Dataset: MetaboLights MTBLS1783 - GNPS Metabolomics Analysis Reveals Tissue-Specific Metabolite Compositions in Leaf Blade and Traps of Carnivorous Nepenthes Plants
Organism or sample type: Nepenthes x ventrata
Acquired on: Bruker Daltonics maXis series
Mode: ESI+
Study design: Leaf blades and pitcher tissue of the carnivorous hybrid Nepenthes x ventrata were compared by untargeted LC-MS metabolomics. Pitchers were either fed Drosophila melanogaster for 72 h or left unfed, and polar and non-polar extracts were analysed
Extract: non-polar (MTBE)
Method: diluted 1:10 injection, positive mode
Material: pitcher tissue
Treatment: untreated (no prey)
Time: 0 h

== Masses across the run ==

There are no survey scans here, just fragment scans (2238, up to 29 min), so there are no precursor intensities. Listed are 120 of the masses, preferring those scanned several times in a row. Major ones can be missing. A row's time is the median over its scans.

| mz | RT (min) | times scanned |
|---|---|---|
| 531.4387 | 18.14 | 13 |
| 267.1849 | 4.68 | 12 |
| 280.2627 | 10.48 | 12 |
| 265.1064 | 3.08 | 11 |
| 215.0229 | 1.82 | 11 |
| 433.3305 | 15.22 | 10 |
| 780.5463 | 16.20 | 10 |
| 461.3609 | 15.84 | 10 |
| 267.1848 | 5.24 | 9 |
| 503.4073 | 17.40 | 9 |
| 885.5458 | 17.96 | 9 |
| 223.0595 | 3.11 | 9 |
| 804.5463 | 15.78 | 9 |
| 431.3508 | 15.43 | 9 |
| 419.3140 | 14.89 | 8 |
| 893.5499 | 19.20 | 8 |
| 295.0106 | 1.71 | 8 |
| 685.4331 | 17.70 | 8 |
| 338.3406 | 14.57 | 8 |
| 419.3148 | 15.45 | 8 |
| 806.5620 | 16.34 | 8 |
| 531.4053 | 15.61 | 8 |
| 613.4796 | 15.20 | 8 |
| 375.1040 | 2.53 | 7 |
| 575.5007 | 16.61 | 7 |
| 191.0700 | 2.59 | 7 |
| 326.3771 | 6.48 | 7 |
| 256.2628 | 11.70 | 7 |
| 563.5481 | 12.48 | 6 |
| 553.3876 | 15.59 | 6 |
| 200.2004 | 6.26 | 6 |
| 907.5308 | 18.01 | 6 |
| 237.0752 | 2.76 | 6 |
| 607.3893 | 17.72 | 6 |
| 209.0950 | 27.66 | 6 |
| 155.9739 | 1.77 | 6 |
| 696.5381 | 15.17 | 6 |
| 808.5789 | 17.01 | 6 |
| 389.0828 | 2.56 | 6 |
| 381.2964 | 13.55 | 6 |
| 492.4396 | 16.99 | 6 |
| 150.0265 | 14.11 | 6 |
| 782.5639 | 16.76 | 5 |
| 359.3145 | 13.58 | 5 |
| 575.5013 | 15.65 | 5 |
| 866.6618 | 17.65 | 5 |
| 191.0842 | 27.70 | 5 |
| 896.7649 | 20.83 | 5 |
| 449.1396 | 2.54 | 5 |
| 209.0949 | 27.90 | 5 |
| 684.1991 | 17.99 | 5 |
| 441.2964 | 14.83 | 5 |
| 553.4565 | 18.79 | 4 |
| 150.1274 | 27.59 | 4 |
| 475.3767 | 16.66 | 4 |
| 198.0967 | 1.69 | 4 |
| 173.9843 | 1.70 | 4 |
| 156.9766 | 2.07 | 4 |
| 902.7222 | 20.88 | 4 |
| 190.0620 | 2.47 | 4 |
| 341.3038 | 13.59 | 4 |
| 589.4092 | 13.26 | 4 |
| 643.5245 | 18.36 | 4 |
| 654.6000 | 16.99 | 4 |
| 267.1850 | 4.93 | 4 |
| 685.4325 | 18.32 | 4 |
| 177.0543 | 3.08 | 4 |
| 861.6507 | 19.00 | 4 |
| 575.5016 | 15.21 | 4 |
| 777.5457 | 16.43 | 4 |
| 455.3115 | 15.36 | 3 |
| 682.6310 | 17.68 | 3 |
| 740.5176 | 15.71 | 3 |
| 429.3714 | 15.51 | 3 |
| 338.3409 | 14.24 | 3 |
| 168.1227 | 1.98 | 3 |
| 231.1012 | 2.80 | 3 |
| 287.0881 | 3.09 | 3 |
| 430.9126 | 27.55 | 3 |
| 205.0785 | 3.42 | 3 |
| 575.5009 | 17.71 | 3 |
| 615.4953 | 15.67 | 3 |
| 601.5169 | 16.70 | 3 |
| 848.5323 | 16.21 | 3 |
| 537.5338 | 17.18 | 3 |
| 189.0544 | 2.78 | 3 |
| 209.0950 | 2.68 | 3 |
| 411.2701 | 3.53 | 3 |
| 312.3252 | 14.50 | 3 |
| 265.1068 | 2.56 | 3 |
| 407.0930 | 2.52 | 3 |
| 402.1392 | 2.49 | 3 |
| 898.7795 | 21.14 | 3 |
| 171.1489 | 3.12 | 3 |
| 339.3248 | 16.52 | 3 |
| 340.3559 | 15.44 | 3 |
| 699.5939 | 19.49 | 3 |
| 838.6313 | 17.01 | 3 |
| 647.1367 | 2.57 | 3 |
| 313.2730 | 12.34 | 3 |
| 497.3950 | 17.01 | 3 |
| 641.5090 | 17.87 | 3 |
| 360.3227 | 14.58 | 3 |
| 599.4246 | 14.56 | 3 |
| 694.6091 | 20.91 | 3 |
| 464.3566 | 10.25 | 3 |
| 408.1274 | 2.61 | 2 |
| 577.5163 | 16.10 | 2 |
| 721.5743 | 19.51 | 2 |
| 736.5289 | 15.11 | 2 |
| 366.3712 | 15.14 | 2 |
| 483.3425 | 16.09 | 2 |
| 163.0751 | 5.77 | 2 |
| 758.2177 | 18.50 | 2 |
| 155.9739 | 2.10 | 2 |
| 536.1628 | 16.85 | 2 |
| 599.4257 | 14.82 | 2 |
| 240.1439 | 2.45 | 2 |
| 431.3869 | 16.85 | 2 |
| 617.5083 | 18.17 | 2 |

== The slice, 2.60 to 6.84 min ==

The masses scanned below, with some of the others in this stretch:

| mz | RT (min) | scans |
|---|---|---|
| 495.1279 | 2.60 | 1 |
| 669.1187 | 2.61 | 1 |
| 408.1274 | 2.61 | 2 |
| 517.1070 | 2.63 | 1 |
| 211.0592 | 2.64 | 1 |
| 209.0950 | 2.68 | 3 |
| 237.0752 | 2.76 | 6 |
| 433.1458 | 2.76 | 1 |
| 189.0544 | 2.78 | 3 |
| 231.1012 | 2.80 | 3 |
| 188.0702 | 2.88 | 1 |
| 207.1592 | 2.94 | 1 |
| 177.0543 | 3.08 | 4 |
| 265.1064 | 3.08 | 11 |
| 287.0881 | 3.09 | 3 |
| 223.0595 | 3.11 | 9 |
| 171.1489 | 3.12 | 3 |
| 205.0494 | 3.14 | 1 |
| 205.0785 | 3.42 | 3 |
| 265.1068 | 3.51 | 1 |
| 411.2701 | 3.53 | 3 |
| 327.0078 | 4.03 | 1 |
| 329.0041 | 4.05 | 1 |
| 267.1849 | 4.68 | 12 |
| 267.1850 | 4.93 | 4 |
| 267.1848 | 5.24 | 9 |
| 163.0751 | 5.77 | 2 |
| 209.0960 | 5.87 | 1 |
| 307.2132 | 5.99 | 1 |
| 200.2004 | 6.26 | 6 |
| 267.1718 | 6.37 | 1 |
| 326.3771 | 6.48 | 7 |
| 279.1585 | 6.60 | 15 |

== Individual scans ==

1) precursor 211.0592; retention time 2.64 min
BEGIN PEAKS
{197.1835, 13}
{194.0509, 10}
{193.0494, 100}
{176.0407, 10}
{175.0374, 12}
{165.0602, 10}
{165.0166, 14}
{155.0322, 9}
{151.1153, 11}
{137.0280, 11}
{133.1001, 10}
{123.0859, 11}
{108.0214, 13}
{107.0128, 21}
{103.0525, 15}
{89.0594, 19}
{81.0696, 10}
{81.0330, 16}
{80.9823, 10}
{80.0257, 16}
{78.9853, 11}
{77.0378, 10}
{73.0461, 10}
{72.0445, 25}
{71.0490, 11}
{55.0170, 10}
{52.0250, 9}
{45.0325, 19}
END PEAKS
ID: Composition C10H11O5+; not identified further. Estimated probability 0.98.
Assigned peaks:
- 45.0325 = C2H5O+
- 55.0170 = C3H3O+
- 71.0490 = C4H7O+
- 77.0378 = C6H5+
- 81.0330 = C5H5O+
- 81.0696 = C6H9+
- 165.0166 = C8H5O4+
- 175.0374 = C10H7O3+
- 193.0494 = C10H9O4+

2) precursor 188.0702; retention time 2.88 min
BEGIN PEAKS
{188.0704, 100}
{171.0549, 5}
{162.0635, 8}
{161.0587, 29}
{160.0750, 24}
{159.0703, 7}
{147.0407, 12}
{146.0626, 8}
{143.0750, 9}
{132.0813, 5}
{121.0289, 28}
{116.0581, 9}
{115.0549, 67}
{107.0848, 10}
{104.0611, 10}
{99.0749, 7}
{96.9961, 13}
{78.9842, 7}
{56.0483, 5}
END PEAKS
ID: Composition C11H10NO2+; not identified further. Estimated probability 0.90.
Assigned peaks:
- 56.0483 = C3H6N+
- 115.0549 = C9H7+
- 121.0289 = C7H5O2+
- 132.0813 = C9H10N+
- 160.0750 = C10H10NO+
- 161.0587 = C10H9O2+
- 188.0704 = C11H10NO2+ precursor

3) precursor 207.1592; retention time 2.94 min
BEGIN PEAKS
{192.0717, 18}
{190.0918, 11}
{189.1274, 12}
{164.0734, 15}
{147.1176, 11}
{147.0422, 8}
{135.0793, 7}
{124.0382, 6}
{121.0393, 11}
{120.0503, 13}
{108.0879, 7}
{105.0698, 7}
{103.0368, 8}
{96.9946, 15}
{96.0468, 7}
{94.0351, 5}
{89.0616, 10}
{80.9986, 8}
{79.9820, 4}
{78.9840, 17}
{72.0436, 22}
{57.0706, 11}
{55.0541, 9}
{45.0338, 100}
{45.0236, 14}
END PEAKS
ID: C10H23O4+; most likely C10H22O4 as [M+H]+. No structure assigned. Some main peaks are unassigned, so the spectrum may be mixed.

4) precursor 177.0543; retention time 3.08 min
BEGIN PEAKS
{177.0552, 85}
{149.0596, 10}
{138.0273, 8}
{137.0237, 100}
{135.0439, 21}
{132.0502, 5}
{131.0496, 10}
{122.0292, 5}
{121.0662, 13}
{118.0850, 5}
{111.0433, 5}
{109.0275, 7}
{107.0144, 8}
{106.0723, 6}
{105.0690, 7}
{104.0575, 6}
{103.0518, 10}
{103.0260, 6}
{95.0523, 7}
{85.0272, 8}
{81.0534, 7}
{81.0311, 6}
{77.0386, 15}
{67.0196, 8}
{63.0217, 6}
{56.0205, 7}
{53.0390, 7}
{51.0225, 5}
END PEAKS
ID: Composition C10H9O3+; not identified further. Estimated probability 1.00.
Assigned peaks:
- 51.0225 = C4H3+
- 53.0390 = C4H5+
- 63.0217 = C5H3+
- 77.0386 = C6H5+
- 85.0272 = C4H5O2+
- 105.0690 = C8H9+
- 109.0275 = C6H5O2+
- 111.0433 = C6H7O2+
- 131.0496 = C9H7O+
- 135.0439 = C8H7O2+
- 137.0237 = C7H5O3+
- 149.0596 = C9H9O2+
- 177.0552 = C10H9O3+ precursor

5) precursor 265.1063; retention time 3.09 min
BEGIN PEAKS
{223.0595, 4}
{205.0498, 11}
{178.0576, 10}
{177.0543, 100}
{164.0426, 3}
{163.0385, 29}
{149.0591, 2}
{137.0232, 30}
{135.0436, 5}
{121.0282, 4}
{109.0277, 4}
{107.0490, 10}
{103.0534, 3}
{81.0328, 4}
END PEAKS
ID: C14H17O5+; most likely C14H16O5 as [M+H]+. No structure assigned. Estimated probability 0.98.
Assigned peaks:
- 107.0490 = C7H7O+
- 135.0436 = C8H7O2+
- 137.0232 = C7H5O3+
- 163.0385 = C9H7O3+
- 177.0543 = C10H9O3+
- 205.0498 = C11H9O4+

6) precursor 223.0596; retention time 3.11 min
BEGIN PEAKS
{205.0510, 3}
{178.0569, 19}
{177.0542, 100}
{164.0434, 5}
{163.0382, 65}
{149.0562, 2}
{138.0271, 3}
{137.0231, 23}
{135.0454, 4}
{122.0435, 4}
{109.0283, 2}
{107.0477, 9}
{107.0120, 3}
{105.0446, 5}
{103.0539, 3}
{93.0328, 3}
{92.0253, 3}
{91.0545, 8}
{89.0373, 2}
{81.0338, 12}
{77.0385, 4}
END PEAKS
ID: C11H11O5+; most likely C11H10O5 as [M+H]+. No structure assigned. Estimated probability 0.97.
Assigned peaks:
- 81.0338 = C5H5O+
- 91.0545 = C7H7+
- 107.0477 = C7H7O+
- 137.0231 = C7H5O3+
- 163.0382 = C9H7O3+
- 177.0542 = C10H9O3+

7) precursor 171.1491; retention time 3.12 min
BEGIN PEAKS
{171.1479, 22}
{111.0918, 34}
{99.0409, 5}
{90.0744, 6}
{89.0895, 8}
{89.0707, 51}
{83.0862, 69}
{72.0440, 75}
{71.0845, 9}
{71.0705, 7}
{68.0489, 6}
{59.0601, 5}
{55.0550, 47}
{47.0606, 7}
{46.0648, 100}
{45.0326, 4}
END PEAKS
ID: [M+H]+ of C9H18N2O: 3-Cyclohexyl-1,1-dimethylurea, CN(C)C(=O)NC1CCCCC1. Estimated probability 0.90. Likely class: Organic carbonic acids and derivatives.
Assigned peaks:
- 46.0648 = C2H8N+
- 55.0550 = C4H7+
- 59.0601 = C2H7N2+
- 68.0489 = C4H6N+
- 71.0845 = C5H11+
- 72.0440 = C3H6NO+
- 83.0862 = C6H11+ (*C1CCCCC1)
- 89.0707 = C3H9N2O+
- 111.0918 = C6H11N2+
- 171.1479 = C9H19N2O+ precursor
Possible structures for C9H18N2O [M+H]+ (probability):
- 3-Cyclohexyl-1,1-dimethylurea, CN(C)C(=O)NC1CCCCC1: 0.90
- something else: 0.10

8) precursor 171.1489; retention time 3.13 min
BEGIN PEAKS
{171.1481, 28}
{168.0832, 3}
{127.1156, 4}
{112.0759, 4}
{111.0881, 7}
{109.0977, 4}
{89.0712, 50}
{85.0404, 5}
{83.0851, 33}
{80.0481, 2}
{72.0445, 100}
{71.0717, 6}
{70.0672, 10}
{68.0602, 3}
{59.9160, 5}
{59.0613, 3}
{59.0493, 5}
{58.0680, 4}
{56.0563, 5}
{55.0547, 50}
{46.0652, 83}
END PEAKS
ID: [M+H]+ of C9H18N2O: 3-Cyclohexyl-1,1-dimethylurea, CN(C)C(=O)NC1CCCCC1. Estimated probability 0.91. Likely class: Organic carbonic acids and derivatives.
Assigned peaks:
- 46.0652 = C2H8N+
- 55.0547 = C4H7+
- 59.0493 = C3H7O+
- 72.0445 = C3H6NO+
- 83.0851 = C6H11+ (*C1CCCCC1)
- 85.0404 = C3H5N2O+
- 89.0712 = C3H9N2O+
- 171.1481 = C9H19N2O+ precursor
Possible structures for C9H18N2O [M+H]+ (probability):
- 3-Cyclohexyl-1,1-dimethylurea, CN(C)C(=O)NC1CCCCC1: 0.91
- something else: 0.09

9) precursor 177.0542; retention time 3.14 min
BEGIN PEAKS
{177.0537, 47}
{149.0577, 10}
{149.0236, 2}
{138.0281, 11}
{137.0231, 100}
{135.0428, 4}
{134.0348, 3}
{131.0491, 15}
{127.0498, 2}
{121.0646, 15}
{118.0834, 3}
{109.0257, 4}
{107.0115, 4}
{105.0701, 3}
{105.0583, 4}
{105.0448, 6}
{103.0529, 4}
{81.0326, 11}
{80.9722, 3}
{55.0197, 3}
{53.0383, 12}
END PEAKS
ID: Composition C10H9O3+; not identified further. Estimated probability 1.00.
Assigned peaks:
- 53.0383 = C4H5+
- 81.0326 = C5H5O+
- 103.0529 = C8H7+
- 121.0646 = C8H9O+
- 131.0491 = C9H7O+
- 135.0428 = C8H7O2+
- 137.0231 = C7H5O3+
- 177.0537 = C10H9O3+ precursor

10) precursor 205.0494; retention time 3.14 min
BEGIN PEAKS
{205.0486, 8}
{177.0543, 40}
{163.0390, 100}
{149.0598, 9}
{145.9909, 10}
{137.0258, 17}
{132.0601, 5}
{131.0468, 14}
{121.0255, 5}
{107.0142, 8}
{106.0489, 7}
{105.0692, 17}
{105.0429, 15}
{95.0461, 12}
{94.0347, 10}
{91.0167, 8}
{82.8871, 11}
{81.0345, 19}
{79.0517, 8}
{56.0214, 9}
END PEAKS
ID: Comes out with scan 6, and the two masses fit one molecule, C11H10O5, as [M+H]+ there and [M+H-H2O]+ here. That would make the ion C11H9O4+.
Assigned peaks:
- 81.0345 = C5H5O+
- 105.0692 = C8H9+
- 149.0598 = C9H9O2+
- 163.0390 = C9H7O3+
- 177.0543 = C10H9O3+
- 205.0486 = C11H9O4+ precursor

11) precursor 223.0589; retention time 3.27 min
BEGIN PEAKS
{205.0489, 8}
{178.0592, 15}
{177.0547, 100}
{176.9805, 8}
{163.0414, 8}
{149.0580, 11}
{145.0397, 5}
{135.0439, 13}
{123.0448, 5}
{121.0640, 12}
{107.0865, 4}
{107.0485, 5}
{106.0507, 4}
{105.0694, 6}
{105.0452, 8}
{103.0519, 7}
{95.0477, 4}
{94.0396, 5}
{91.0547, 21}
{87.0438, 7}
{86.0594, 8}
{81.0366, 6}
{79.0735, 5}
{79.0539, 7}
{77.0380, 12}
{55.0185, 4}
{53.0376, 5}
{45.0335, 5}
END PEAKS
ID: C11H11O5+; most likely C11H10O5 as [M+H]+. No structure assigned. Estimated probability 0.83.
Assigned peaks:
- 45.0335 = C2H5O+
- 53.0376 = C4H5+
- 77.0380 = C6H5+
- 79.0539 = C6H7+
- 87.0438 = C4H7O2+
- 91.0547 = C7H7+
- 95.0477 = C6H7O+
- 105.0694 = C8H9+
- 107.0485 = C7H7O+
- 107.0865 = C8H11+
- 121.0640 = C8H9O+
- 123.0448 = C7H7O2+
- 135.0439 = C8H7O2+
- 177.0547 = C10H9O3+
- 205.0489 = C11H9O4+

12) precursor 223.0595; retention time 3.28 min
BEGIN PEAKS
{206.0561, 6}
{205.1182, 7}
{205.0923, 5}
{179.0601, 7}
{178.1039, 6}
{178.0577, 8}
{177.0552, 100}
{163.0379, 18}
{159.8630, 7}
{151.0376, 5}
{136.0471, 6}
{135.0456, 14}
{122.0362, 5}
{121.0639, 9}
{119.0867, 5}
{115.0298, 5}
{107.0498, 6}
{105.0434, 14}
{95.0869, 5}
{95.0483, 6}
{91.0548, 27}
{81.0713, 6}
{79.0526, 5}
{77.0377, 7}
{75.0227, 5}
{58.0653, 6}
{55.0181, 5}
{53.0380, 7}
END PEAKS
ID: Composition C11H11O5+; not identified further. Estimated probability 0.98.
Assigned peaks:
- 53.0380 = C4H5+
- 55.0181 = C3H3O+
- 77.0377 = C6H5+
- 91.0548 = C7H7+
- 95.0483 = C6H7O+
- 107.0498 = C7H7O+
- 121.0639 = C8H9O+
- 151.0376 = C8H7O3+
- 163.0379 = C9H7O3+
- 177.0552 = C10H9O3+

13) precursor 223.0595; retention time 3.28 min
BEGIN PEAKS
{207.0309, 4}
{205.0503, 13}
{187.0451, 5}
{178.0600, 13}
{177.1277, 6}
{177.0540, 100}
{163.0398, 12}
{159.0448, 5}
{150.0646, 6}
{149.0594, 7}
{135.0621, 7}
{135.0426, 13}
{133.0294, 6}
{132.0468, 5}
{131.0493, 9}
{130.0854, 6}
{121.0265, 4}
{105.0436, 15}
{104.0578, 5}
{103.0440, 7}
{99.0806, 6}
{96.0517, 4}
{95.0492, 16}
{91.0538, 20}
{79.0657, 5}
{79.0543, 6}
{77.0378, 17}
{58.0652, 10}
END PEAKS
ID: Composition C11H11O5+; not identified further. Estimated probability 0.99.
Assigned peaks:
- 77.0378 = C6H5+
- 79.0543 = C6H7+
- 91.0538 = C7H7+
- 95.0492 = C6H7O+
- 131.0493 = C9H7O+
- 133.0294 = C8H5O2+
- 135.0426 = C8H7O2+
- 149.0594 = C9H9O2+
- 159.0448 = C10H7O2+
- 163.0398 = C9H7O3+
- 177.0540 = C10H9O3+
- 205.0503 = C11H9O4+

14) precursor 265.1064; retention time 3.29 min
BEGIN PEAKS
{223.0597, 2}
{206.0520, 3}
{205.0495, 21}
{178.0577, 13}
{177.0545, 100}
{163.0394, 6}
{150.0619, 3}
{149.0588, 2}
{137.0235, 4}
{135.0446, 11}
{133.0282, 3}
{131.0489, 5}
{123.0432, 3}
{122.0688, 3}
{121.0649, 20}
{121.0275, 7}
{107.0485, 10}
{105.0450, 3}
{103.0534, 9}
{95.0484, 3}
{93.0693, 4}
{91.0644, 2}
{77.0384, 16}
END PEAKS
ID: Composition C14H17O5+; not identified further. Estimated probability 1.00.
Assigned peaks:
- 77.0384 = C6H5+
- 103.0534 = C8H7+
- 107.0485 = C7H7O+
- 121.0275 = C7H5O2+
- 121.0649 = C8H9O+
- 131.0489 = C9H7O+
- 135.0446 = C8H7O2+
- 137.0235 = C7H5O3+
- 163.0394 = C9H7O3+
- 177.0545 = C10H9O3+
- 205.0495 = C11H9O4+

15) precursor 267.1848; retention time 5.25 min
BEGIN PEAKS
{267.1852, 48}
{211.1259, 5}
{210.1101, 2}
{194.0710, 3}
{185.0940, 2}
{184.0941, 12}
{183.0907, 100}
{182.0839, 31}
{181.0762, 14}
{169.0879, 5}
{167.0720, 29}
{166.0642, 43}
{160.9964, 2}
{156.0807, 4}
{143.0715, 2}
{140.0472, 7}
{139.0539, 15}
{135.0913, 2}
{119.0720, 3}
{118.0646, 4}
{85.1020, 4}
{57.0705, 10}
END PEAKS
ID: C18H23N2+; most likely C18H22N2 as [M+H]+. No structure assigned. Estimated probability 0.93.
Assigned peaks:
- 57.0705 = C4H9+
- 85.1020 = C6H13+
- 118.0646 = C8H8N+
- 139.0539 = C11H7+
- 156.0807 = C11H10N+
- 166.0642 = C12H8N+
- 181.0762 = C12H9N2+
- 183.0907 = C12H11N2+
- 267.1852 = C18H23N2+ precursor

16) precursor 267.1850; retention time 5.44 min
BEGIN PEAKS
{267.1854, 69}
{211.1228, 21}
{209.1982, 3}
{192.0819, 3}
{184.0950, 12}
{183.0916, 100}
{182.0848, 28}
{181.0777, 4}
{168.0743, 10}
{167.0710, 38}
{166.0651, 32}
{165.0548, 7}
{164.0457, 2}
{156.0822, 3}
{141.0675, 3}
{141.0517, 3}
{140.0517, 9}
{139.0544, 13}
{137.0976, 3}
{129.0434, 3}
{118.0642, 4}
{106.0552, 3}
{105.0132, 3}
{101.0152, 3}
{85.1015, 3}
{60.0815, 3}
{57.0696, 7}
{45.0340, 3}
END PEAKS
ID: C18H23N2+; most likely C18H22N2 as [M+H]+. No structure assigned. Estimated probability 0.92.
Assigned peaks:
- 57.0696 = C4H9+
- 139.0544 = C11H7+
- 166.0651 = C12H8N+
- 183.0916 = C12H11N2+
- 211.1228 = C14H15N2+
- 267.1854 = C18H23N2+ precursor

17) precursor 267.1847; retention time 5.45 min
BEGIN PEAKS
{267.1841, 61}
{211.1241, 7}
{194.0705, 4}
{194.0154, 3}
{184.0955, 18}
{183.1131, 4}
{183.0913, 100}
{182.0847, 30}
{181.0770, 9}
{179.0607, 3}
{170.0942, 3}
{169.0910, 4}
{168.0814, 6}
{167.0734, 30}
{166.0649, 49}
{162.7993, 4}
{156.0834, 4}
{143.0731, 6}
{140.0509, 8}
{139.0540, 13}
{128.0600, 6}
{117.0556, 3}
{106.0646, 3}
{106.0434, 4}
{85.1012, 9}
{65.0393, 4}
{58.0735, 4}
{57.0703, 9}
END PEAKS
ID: C18H23N2+; most likely C18H22N2 as [M+H]+. No structure assigned. Estimated probability 0.93.
Assigned peaks:
- 57.0703 = C4H9+
- 85.1012 = C6H13+
- 139.0540 = C11H7+
- 166.0649 = C12H8N+
- 168.0814 = C12H10N+
- 181.0770 = C12H9N2+
- 183.0913 = C12H11N2+
- 211.1241 = C14H15N2+
- 267.1841 = C18H23N2+ precursor

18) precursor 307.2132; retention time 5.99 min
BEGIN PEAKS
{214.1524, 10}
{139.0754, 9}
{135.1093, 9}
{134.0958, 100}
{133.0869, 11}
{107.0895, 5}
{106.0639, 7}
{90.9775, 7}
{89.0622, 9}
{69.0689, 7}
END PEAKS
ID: By mass alone: 134.0958 C9H12N+, 69.0689 C5H9+.

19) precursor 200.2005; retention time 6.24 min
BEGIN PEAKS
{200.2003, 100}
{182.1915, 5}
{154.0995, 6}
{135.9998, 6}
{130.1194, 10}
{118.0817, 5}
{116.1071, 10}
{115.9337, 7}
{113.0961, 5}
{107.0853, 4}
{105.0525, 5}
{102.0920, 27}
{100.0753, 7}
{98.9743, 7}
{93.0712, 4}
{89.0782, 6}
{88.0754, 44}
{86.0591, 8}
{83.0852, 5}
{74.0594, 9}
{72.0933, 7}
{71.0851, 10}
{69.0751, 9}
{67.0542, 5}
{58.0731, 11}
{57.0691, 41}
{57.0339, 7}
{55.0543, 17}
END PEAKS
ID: C12H26NO+; most likely C12H25NO as [M+H]+. No structure assigned. Estimated probability 0.99.
Assigned peaks:
- 55.0543 = C4H7+
- 57.0339 = C3H5O+
- 57.0691 = C4H9+
- 67.0542 = C5H7+
- 71.0851 = C5H11+
- 74.0594 = C3H8NO+
- 83.0852 = C6H11+
- 86.0591 = C4H8NO+
- 88.0754 = C4H10NO+
- 100.0753 = C5H10NO+
- 102.0920 = C5H12NO+
- 107.0853 = C8H11+
- 113.0961 = C7H13O+
- 116.1071 = C6H14NO+
- 200.2003 = C12H26NO+ precursor
Possible structures for C12H25NO [M+H]+ (probability):
- Dodecanamide, CCCCCCCCCCCC(N)=O: 0.46
- something else: 0.54

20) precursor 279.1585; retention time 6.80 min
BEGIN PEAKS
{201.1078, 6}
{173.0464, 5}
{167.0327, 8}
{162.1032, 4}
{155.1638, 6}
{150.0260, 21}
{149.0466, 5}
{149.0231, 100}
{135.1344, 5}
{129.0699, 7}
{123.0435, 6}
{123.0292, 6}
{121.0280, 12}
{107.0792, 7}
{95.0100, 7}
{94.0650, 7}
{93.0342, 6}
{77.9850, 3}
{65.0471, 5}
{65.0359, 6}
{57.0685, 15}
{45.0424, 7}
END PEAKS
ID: C16H23O4+; most likely C16H22O4 as [M+H]+. No structure assigned. Estimated probability 0.91. Likely class: Benzene and substituted derivatives.
Assigned peaks:
- 57.0685 = C4H9+
- 93.0342 = C6H5O+
- 121.0280 = C7H5O2+
- 123.0435 = C7H7O2+
- 129.0699 = C10H9+
- 149.0231 = C8H5O3+
- 167.0327 = C8H7O4+
Possible structures for C16H22O4 [M+H]+ (probability):
- Diisobutyl phthalate, CC(C)COC(=O)c1ccccc1C(=O)OCC(C)C: 0.14
- Octyl hydrogen phthalate, CCCCCCCCOC(=O)c1ccccc1C(=O)O: 0.10
- something else: 0.76

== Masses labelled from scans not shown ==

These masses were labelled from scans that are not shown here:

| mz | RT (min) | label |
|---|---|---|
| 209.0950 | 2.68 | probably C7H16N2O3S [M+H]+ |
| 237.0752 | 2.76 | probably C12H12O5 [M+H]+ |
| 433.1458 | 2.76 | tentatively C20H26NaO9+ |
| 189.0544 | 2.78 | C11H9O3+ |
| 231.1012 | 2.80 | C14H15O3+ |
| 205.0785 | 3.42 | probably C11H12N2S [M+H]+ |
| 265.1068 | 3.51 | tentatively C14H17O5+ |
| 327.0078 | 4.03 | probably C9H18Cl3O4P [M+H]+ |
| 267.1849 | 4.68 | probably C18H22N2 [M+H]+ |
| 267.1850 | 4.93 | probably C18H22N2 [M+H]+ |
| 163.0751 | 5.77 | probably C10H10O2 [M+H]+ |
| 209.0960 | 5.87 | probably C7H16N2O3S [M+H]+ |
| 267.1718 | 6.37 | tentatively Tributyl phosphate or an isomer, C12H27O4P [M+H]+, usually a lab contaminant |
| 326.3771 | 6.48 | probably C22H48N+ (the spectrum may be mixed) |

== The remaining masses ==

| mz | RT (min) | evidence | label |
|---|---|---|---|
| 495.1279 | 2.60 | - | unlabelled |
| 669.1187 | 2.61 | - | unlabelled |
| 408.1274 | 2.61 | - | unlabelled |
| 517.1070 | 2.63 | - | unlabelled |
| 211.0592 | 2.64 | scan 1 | C10H11O5+ |
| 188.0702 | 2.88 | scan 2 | C11H10NO2+ |
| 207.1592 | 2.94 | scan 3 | probably C10H22O4 [M+H]+ (the spectrum may be mixed) |
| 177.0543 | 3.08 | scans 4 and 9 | C10H9O3+ |
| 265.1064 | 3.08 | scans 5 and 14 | probably C14H16O5 [M+H]+ |
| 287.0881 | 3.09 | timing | probably [M+Na]+ of the molecule that gives 265.1064 (C14H16O5) |
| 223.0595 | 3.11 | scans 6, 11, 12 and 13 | probably C11H10O5 [M+H]+ |
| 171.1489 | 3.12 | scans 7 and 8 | 3-Cyclohexyl-1,1-dimethylurea, C9H18N2O [M+H]+ |
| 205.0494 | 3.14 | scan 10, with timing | probably [M+H-H2O]+ of the molecule that gives 223.0595 (C11H10O5) |
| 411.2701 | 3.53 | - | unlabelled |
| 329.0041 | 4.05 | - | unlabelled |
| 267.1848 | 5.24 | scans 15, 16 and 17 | probably C18H22N2 [M+H]+ |
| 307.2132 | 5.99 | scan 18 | unlabelled |
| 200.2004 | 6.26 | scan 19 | probably C12H25NO [M+H]+ |
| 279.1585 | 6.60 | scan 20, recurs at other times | probably C16H22O4 [M+H]+ (perhaps background, or a peak's tail) |

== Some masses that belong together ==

- At 3.08 min, 2 masses probably come from one molecule, C14H16O5: 265.1064 [M+H]+ and 287.0881 [M+Na]+.
- At 3.11 min, 2 masses probably come from one molecule, C11H10O5: 223.0595 [M+H]+ and 205.0494 [M+H-H2O]+.